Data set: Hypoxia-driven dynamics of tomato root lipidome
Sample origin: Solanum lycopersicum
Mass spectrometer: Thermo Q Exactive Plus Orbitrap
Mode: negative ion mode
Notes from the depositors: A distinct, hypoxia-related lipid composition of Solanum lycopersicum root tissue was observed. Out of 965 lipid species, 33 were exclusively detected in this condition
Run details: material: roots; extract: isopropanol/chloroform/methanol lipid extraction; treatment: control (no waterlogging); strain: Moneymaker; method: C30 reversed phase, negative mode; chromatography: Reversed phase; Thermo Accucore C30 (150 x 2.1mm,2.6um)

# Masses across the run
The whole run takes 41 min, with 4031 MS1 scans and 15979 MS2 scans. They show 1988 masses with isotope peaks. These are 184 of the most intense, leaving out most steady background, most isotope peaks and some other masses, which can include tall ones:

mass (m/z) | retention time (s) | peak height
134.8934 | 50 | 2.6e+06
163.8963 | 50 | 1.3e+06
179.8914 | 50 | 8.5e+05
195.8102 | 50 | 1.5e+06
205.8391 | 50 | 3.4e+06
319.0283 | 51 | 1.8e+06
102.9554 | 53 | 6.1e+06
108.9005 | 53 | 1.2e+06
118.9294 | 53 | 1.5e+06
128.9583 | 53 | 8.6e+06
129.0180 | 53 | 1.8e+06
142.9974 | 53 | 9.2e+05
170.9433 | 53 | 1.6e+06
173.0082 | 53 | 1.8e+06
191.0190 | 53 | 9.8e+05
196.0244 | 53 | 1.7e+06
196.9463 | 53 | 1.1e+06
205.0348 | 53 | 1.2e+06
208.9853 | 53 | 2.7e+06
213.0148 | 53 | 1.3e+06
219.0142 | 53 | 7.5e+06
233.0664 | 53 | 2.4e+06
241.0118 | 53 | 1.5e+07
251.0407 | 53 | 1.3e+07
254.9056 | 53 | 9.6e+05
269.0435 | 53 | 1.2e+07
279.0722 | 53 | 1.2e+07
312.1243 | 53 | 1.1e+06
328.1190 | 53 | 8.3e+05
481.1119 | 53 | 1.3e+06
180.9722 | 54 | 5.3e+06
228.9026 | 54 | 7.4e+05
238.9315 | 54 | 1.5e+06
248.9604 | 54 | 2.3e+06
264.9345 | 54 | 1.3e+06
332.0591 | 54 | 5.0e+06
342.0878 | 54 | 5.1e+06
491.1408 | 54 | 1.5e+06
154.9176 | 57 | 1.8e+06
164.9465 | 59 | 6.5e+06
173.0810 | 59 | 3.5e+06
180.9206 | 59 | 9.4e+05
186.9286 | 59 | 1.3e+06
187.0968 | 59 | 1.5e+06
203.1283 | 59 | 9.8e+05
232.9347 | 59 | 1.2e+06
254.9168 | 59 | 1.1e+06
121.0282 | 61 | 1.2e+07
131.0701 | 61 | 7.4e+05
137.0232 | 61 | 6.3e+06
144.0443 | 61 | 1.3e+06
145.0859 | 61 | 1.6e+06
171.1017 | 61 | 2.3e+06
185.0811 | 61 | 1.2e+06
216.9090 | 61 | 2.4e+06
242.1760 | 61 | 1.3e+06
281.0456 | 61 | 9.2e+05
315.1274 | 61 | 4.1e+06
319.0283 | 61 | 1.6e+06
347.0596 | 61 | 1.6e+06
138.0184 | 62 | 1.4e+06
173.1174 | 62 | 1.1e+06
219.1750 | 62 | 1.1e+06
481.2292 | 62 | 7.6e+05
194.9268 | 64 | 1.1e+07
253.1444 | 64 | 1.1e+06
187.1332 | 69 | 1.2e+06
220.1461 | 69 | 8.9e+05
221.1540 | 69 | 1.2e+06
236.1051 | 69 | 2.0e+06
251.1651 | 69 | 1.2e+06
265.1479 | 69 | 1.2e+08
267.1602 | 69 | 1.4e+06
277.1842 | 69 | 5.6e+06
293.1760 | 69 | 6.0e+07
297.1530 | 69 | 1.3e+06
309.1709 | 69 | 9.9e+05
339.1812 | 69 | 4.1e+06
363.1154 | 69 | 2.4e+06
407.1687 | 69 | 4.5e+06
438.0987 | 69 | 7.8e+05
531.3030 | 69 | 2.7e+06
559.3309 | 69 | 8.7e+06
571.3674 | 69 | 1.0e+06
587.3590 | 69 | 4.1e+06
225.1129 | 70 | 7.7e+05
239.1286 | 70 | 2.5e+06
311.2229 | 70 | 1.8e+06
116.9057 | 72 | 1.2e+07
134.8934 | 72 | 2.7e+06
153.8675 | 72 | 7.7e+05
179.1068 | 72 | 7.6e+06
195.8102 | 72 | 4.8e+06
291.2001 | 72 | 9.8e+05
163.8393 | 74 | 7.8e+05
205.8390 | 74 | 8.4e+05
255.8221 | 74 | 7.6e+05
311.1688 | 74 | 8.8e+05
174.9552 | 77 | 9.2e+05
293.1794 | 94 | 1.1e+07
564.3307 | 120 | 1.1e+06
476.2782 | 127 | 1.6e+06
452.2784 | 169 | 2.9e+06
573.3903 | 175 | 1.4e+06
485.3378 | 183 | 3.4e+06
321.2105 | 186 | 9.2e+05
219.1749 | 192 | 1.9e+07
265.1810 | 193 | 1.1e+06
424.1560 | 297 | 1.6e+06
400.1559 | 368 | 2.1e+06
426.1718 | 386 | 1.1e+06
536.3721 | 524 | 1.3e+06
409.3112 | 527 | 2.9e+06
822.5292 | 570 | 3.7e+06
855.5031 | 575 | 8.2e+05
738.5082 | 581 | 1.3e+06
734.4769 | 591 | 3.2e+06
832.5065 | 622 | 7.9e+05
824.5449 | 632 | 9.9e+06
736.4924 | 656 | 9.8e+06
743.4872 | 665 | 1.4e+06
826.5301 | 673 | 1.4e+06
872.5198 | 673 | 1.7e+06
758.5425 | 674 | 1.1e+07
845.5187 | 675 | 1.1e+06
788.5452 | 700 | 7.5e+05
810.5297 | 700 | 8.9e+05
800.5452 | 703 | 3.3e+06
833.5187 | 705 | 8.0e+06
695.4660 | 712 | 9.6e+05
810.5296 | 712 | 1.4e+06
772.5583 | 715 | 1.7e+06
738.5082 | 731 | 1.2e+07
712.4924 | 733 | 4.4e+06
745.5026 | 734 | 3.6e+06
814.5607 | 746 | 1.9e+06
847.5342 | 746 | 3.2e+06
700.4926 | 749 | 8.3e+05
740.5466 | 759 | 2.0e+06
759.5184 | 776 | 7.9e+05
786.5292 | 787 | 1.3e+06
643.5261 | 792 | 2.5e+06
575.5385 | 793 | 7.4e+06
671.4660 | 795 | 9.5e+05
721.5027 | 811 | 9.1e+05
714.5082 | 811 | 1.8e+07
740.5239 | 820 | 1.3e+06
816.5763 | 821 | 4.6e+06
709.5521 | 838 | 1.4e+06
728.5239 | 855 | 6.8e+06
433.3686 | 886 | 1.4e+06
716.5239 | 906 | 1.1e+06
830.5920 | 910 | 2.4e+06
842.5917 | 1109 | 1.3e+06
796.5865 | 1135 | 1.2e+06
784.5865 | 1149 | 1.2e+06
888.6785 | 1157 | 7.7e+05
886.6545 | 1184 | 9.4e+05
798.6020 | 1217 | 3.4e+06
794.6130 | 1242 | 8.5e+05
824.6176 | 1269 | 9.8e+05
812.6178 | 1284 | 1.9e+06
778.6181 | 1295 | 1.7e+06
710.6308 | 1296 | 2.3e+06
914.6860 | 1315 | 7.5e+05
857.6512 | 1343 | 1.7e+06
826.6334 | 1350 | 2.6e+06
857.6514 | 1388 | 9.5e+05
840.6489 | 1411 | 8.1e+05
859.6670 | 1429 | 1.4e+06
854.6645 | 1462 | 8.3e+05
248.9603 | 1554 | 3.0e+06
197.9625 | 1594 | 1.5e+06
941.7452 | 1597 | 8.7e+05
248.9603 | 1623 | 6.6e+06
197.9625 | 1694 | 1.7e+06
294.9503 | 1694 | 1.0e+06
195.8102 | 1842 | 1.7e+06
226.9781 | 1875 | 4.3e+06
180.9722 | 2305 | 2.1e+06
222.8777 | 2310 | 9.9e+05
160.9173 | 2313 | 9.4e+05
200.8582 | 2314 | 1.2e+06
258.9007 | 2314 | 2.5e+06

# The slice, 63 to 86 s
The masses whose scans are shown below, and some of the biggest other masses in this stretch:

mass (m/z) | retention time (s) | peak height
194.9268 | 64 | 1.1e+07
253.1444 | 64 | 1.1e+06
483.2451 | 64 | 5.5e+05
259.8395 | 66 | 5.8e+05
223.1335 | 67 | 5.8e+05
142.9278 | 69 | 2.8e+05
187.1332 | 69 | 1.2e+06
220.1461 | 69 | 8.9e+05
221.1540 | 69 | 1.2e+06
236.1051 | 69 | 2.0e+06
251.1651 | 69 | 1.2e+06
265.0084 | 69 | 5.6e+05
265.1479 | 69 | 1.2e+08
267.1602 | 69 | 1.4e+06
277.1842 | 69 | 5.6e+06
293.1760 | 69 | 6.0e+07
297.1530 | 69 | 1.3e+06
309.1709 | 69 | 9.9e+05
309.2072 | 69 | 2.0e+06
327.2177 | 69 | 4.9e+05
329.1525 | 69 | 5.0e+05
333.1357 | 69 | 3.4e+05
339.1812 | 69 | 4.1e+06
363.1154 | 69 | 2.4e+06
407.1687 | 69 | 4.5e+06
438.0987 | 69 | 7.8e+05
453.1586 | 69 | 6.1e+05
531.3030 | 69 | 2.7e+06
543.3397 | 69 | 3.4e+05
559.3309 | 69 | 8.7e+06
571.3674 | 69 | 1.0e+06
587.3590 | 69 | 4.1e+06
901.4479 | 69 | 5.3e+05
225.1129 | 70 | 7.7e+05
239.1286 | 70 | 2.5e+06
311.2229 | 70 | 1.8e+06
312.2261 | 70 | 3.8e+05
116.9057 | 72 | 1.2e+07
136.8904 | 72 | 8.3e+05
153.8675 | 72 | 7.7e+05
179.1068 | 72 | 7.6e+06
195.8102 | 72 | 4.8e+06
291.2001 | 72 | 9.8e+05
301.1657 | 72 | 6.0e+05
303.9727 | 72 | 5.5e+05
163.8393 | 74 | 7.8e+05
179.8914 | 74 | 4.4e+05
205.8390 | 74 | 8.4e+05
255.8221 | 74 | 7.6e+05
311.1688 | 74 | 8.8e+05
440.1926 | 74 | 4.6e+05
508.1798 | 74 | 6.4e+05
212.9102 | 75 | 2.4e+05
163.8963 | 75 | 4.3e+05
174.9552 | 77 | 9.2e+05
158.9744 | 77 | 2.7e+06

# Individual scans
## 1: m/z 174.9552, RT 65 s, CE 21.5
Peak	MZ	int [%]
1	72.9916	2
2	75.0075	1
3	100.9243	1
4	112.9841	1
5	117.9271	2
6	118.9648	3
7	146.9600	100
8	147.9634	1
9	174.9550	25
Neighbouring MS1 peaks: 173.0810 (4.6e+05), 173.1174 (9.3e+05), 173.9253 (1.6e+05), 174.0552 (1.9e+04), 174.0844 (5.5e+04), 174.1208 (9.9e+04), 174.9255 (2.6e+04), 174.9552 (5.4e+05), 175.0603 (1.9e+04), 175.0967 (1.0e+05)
Likely inorganic or metal-containing ion. Confidence 0.80.

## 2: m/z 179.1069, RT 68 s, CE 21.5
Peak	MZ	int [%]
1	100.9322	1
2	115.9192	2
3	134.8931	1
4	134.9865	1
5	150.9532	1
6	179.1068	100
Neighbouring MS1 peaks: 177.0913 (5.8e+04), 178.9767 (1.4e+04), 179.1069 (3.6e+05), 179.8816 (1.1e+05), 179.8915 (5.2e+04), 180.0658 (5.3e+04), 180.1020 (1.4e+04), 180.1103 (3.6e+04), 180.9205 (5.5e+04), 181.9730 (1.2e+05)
Likely inorganic or metal-containing ion. Confidence 0.80.

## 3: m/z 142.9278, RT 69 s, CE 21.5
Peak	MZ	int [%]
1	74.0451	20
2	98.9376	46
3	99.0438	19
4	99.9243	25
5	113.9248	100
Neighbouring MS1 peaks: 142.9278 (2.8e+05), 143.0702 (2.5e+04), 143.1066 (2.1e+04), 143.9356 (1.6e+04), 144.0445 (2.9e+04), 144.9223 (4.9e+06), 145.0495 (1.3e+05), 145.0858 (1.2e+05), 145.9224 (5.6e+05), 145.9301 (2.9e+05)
Likely inorganic or metal-containing ion. Confidence 0.80.

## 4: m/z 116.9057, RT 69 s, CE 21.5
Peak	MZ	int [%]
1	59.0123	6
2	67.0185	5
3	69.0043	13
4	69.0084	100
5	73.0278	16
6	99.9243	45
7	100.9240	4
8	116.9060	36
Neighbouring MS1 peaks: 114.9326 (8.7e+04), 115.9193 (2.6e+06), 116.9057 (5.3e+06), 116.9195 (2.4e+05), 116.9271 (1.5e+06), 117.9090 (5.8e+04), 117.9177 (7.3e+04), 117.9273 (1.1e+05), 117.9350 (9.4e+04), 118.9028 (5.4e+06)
Likely inorganic or metal-containing ion. A better scan would help confirm this. Confidence 0.78.

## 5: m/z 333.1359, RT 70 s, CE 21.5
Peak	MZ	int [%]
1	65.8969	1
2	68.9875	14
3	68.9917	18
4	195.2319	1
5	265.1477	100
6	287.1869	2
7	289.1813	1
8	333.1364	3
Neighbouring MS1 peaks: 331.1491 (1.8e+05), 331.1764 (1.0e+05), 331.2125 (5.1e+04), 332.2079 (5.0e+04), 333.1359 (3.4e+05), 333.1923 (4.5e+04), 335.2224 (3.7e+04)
Tentatively Dodecyl sulfate, CCCCCCCCCCCCOS(=O)(=O)O or a related isomer (C12H26O4S, [M-H+HCOONa]-). This ion alone may not settle the call. Confidence 0.54.
Peak assignments:
265.1477 C12H25O4S-
333.1364 C13H26NaO6S- precursor

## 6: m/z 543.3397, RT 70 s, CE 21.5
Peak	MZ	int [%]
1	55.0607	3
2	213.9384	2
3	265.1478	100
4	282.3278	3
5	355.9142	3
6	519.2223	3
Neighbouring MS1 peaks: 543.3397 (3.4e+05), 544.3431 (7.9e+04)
Tentative formulas, best first: C27H51N4O3S2- 0.09.

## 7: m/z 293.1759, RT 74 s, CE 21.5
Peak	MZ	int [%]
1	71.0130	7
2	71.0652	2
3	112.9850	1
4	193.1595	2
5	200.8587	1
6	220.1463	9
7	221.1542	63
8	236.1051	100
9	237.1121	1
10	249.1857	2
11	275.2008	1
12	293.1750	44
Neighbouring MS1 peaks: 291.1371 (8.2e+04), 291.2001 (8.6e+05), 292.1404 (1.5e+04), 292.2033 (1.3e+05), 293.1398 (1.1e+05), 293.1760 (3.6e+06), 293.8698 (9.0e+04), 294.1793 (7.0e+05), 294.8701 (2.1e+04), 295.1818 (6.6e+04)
The ion is C17H25O4-. Confidence 1.00.
Peak assignments:
71.0130 C3H3O2-
221.1542 C14H21O2-
236.1051 C13H16O4-•
293.1750 C17H25O4- precursor

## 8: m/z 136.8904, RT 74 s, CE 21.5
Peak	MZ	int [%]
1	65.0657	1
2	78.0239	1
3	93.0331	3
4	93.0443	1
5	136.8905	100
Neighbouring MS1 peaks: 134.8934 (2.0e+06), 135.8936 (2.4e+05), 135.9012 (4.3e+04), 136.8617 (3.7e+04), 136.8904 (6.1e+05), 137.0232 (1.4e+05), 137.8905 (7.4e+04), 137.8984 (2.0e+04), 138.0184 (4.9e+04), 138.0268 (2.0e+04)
Likely inorganic or metal-containing ion. A better scan would help confirm this. Confidence 0.78.

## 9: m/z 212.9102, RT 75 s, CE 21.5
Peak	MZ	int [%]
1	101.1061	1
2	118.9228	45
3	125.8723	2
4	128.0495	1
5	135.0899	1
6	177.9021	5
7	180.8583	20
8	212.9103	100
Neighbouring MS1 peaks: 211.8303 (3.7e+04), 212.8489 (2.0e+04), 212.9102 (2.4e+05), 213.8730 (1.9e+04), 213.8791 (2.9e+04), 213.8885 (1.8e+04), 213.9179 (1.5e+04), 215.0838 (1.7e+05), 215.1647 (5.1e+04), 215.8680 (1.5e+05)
Likely inorganic or metal-containing ion. A better scan would help confirm this. Confidence 0.78.

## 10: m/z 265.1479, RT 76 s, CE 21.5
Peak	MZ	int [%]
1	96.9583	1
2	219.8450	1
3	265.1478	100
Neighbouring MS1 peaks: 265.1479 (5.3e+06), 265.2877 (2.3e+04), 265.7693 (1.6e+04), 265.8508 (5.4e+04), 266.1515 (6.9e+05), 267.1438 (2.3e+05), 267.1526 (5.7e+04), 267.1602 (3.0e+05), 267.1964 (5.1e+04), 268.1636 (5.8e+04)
Elutes with scan 5, and together they fit one molecule, C12H26O4S, as [M-H+HCOONa]- there and [M-H]- here. So this ion is probably C12H25O4S-.

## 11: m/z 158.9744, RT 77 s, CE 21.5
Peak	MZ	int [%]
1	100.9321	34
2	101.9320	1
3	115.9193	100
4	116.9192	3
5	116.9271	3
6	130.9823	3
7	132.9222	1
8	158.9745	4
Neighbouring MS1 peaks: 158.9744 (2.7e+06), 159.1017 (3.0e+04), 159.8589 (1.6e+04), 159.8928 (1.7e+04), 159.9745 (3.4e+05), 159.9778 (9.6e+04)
Likely inorganic or metal-containing ion. Confidence 0.80.

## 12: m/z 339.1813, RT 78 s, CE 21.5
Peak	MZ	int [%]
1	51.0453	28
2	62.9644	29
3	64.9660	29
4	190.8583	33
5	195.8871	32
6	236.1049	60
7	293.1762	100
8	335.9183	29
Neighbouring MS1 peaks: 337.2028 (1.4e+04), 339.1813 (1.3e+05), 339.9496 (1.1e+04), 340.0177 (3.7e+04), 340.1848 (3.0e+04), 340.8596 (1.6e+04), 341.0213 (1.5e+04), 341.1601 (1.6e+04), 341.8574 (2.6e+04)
Elutes with scan 7, and together they fit one molecule, C17H26O4, as [M-H]- there and [M+HCOO]- here. So this ion is probably C18H27O6-.

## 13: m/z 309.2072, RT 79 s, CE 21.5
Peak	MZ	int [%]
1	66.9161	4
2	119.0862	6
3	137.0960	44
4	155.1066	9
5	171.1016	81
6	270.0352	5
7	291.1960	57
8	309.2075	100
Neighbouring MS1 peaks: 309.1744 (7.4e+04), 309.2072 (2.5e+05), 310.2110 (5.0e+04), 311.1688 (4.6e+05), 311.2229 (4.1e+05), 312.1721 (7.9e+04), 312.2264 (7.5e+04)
The ion is C18H29O4-. A better scan would help confirm this. Confidence 0.97.
Peak assignments:
119.0862 C9H11-
171.1016 C9H15O3-
291.1960 C18H27O3-
309.2075 C18H29O4- precursor

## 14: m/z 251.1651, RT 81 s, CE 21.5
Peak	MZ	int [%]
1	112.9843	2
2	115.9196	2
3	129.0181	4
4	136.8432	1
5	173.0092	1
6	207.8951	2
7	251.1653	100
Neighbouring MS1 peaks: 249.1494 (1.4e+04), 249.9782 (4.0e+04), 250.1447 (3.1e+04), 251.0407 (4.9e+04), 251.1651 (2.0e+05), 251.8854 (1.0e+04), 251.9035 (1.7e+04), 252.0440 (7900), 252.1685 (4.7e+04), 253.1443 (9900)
Tentative composition C15H23O3-. A better scan would help confirm this.

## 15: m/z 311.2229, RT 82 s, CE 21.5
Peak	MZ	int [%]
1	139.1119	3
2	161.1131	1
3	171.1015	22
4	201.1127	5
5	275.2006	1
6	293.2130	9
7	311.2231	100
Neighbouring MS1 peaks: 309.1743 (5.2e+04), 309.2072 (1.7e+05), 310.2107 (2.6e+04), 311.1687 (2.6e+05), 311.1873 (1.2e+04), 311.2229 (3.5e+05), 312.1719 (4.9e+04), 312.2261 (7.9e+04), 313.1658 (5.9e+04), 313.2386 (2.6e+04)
The ion is C18H31O4-. A better scan would help confirm this.

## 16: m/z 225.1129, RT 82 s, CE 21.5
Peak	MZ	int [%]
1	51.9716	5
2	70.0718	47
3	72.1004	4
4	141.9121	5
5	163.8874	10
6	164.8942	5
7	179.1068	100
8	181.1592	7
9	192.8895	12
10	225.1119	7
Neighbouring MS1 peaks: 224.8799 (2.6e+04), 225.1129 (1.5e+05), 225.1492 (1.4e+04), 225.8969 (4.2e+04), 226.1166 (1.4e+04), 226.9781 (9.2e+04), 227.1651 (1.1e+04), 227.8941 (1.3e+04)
Tentative composition C12H17O4-. A better scan would help confirm this. Confidence 0.83.
Peak assignments:
179.1068 C11H15O2-
225.1119 C12H17O4- precursor

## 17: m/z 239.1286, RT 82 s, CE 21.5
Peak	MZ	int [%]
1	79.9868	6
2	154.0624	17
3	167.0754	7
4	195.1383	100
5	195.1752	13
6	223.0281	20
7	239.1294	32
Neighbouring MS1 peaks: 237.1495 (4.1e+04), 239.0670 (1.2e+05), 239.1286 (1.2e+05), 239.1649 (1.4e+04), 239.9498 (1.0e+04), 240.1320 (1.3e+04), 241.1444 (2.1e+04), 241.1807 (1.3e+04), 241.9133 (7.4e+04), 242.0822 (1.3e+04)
Ion C13H19O4-, likely [M-H]- of C13H20O4; structure open. A better scan would help confirm this. Confidence 0.92. The spectrum may be mixed.
Peak assignments:
195.1383 C12H19O2-
239.1294 C13H19O4- precursor

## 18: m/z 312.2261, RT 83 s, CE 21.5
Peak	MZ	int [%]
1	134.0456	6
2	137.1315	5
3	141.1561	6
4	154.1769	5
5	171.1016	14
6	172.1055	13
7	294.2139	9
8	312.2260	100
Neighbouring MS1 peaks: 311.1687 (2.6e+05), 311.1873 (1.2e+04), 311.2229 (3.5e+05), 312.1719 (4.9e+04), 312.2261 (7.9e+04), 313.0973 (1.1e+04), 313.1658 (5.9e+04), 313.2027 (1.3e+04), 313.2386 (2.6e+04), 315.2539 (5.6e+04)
The ion is C18H31O4-. What was isolated is the M+1 isotope of that ion.

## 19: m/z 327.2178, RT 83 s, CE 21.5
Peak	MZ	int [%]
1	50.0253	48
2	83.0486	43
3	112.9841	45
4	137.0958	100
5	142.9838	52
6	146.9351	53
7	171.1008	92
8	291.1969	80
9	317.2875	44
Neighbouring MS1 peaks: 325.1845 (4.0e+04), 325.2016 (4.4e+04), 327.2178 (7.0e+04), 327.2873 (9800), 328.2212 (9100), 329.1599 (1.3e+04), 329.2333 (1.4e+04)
Tentative composition C18H31O5-. Much of the strong signal is not assigned to this ion.

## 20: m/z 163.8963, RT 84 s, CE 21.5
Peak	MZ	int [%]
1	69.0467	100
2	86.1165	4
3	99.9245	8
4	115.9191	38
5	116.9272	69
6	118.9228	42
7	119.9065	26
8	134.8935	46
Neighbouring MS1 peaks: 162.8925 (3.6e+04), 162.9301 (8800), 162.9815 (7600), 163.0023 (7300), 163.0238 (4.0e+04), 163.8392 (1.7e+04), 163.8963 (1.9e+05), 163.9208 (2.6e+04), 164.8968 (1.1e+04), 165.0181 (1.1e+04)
Likely inorganic or metal-containing ion. Confidence 0.80.

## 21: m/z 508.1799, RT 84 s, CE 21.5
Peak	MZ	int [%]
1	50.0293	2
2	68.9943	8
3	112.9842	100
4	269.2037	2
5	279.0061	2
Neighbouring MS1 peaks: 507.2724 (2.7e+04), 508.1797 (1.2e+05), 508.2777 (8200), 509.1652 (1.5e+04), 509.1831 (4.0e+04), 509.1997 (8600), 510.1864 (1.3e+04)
Tentative composition C22H31NNaO11-. This ion alone may not settle the call.

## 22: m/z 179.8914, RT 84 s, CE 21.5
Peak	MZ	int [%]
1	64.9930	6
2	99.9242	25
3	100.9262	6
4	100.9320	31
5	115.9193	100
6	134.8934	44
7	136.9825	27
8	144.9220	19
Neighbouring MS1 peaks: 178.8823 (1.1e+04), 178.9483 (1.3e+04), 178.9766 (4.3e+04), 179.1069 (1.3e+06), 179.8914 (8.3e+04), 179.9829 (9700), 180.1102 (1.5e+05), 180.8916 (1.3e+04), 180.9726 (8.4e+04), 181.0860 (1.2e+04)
Likely inorganic or metal-containing ion. Confidence 0.80. The spectrum may be mixed.

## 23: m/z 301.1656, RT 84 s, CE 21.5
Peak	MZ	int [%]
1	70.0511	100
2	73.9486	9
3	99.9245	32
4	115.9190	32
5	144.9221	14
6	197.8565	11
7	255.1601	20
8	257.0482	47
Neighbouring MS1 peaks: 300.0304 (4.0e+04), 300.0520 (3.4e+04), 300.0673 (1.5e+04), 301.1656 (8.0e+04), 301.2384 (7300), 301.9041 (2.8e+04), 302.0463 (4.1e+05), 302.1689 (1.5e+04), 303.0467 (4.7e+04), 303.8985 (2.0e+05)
Tentative composition C15H25O6-. A better scan would help confirm this. Much of the strong signal is not assigned to this ion.

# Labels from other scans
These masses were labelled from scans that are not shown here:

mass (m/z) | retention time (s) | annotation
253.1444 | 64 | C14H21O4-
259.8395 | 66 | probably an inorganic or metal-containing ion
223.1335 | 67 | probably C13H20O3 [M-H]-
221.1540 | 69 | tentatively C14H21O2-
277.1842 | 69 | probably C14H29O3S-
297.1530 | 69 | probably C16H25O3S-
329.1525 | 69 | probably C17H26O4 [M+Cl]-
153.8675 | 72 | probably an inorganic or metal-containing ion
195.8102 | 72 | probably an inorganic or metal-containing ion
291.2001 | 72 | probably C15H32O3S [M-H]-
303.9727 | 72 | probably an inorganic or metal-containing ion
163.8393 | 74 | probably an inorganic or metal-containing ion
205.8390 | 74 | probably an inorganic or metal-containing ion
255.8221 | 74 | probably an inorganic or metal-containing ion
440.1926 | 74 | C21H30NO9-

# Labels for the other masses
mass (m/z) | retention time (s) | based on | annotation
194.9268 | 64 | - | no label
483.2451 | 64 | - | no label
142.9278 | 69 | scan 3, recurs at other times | probably an inorganic or metal-containing ion (perhaps background, or a peak's tail)
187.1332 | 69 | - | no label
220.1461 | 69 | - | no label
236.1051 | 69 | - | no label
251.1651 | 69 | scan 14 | tentatively C15H23O3-
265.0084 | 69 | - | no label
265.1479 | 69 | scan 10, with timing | probably [M-H]- of the molecule that gives 333.1357 (tentatively Dodecyl sulfate or an isomer), usually a lab contaminant
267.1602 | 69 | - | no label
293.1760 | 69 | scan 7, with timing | probably [M-H]- of the molecule that gives 329.1525 (C17H26O4)
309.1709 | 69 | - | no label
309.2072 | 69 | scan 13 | probably C18H29O4-
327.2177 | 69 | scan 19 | tentatively C18H31O5- (the spectrum may be mixed)
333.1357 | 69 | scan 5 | tentatively Dodecyl sulfate or an isomer, C12H26O4S [M-H+HCOONa]-, usually a lab contaminant
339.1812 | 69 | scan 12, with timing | probably [M+HCOO]- of the molecule that gives 329.1525 (C17H26O4)
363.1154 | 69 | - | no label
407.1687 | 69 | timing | probably [M+CF3COO]- of the molecule that gives 329.1525 (C17H26O4)
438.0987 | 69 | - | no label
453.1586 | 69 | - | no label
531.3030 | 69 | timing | probably [2M-H]- of the molecule that gives 333.1357 (tentatively Dodecyl sulfate or an isomer), usually a lab contaminant
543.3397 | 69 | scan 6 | no label
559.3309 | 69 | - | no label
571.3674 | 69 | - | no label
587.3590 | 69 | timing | probably [2M-H]- of the molecule that gives 329.1525 (C17H26O4)
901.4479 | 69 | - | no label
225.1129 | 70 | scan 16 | tentatively C12H17O4-
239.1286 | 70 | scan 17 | probably C13H20O4 [M-H]- (the spectrum may be mixed)
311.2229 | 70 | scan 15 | probably C18H31O4-
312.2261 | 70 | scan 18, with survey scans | probably an isotope peak of 311.2229
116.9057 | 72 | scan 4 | probably an inorganic or metal-containing ion
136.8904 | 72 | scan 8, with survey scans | probably an isotope peak of 134.8934
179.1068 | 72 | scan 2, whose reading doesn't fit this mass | no label
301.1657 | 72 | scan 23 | tentatively C15H25O6- (the spectrum may be mixed)
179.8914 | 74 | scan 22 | probably an inorganic or metal-containing ion
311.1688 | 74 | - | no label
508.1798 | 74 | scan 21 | tentatively C22H31NNaO11-
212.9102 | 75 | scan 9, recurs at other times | probably an inorganic or metal-containing ion (perhaps background, or a peak's tail)
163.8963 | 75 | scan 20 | probably an inorganic or metal-containing ion
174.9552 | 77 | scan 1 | probably an inorganic or metal-containing ion
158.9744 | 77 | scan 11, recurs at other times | probably an inorganic or metal-containing ion (perhaps background, or a peak's tail)

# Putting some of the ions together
- At 69 s, 3 masses probably come from one molecule, tentatively Dodecyl sulfate or an isomer (C12H26O4S), usually a lab contaminant: 333.1357 [M-H+HCOONa]-, 265.1479 [M-H]- and 531.3030 [2M-H]-.
- At 69 s, 5 masses probably come from one molecule, C17H26O4: 329.1525 [M+Cl]-, 293.1760 [M-H]-, 339.1812 [M+HCOO]-, 407.1687 [M+CF3COO]- and 587.3590 [2M-H]-.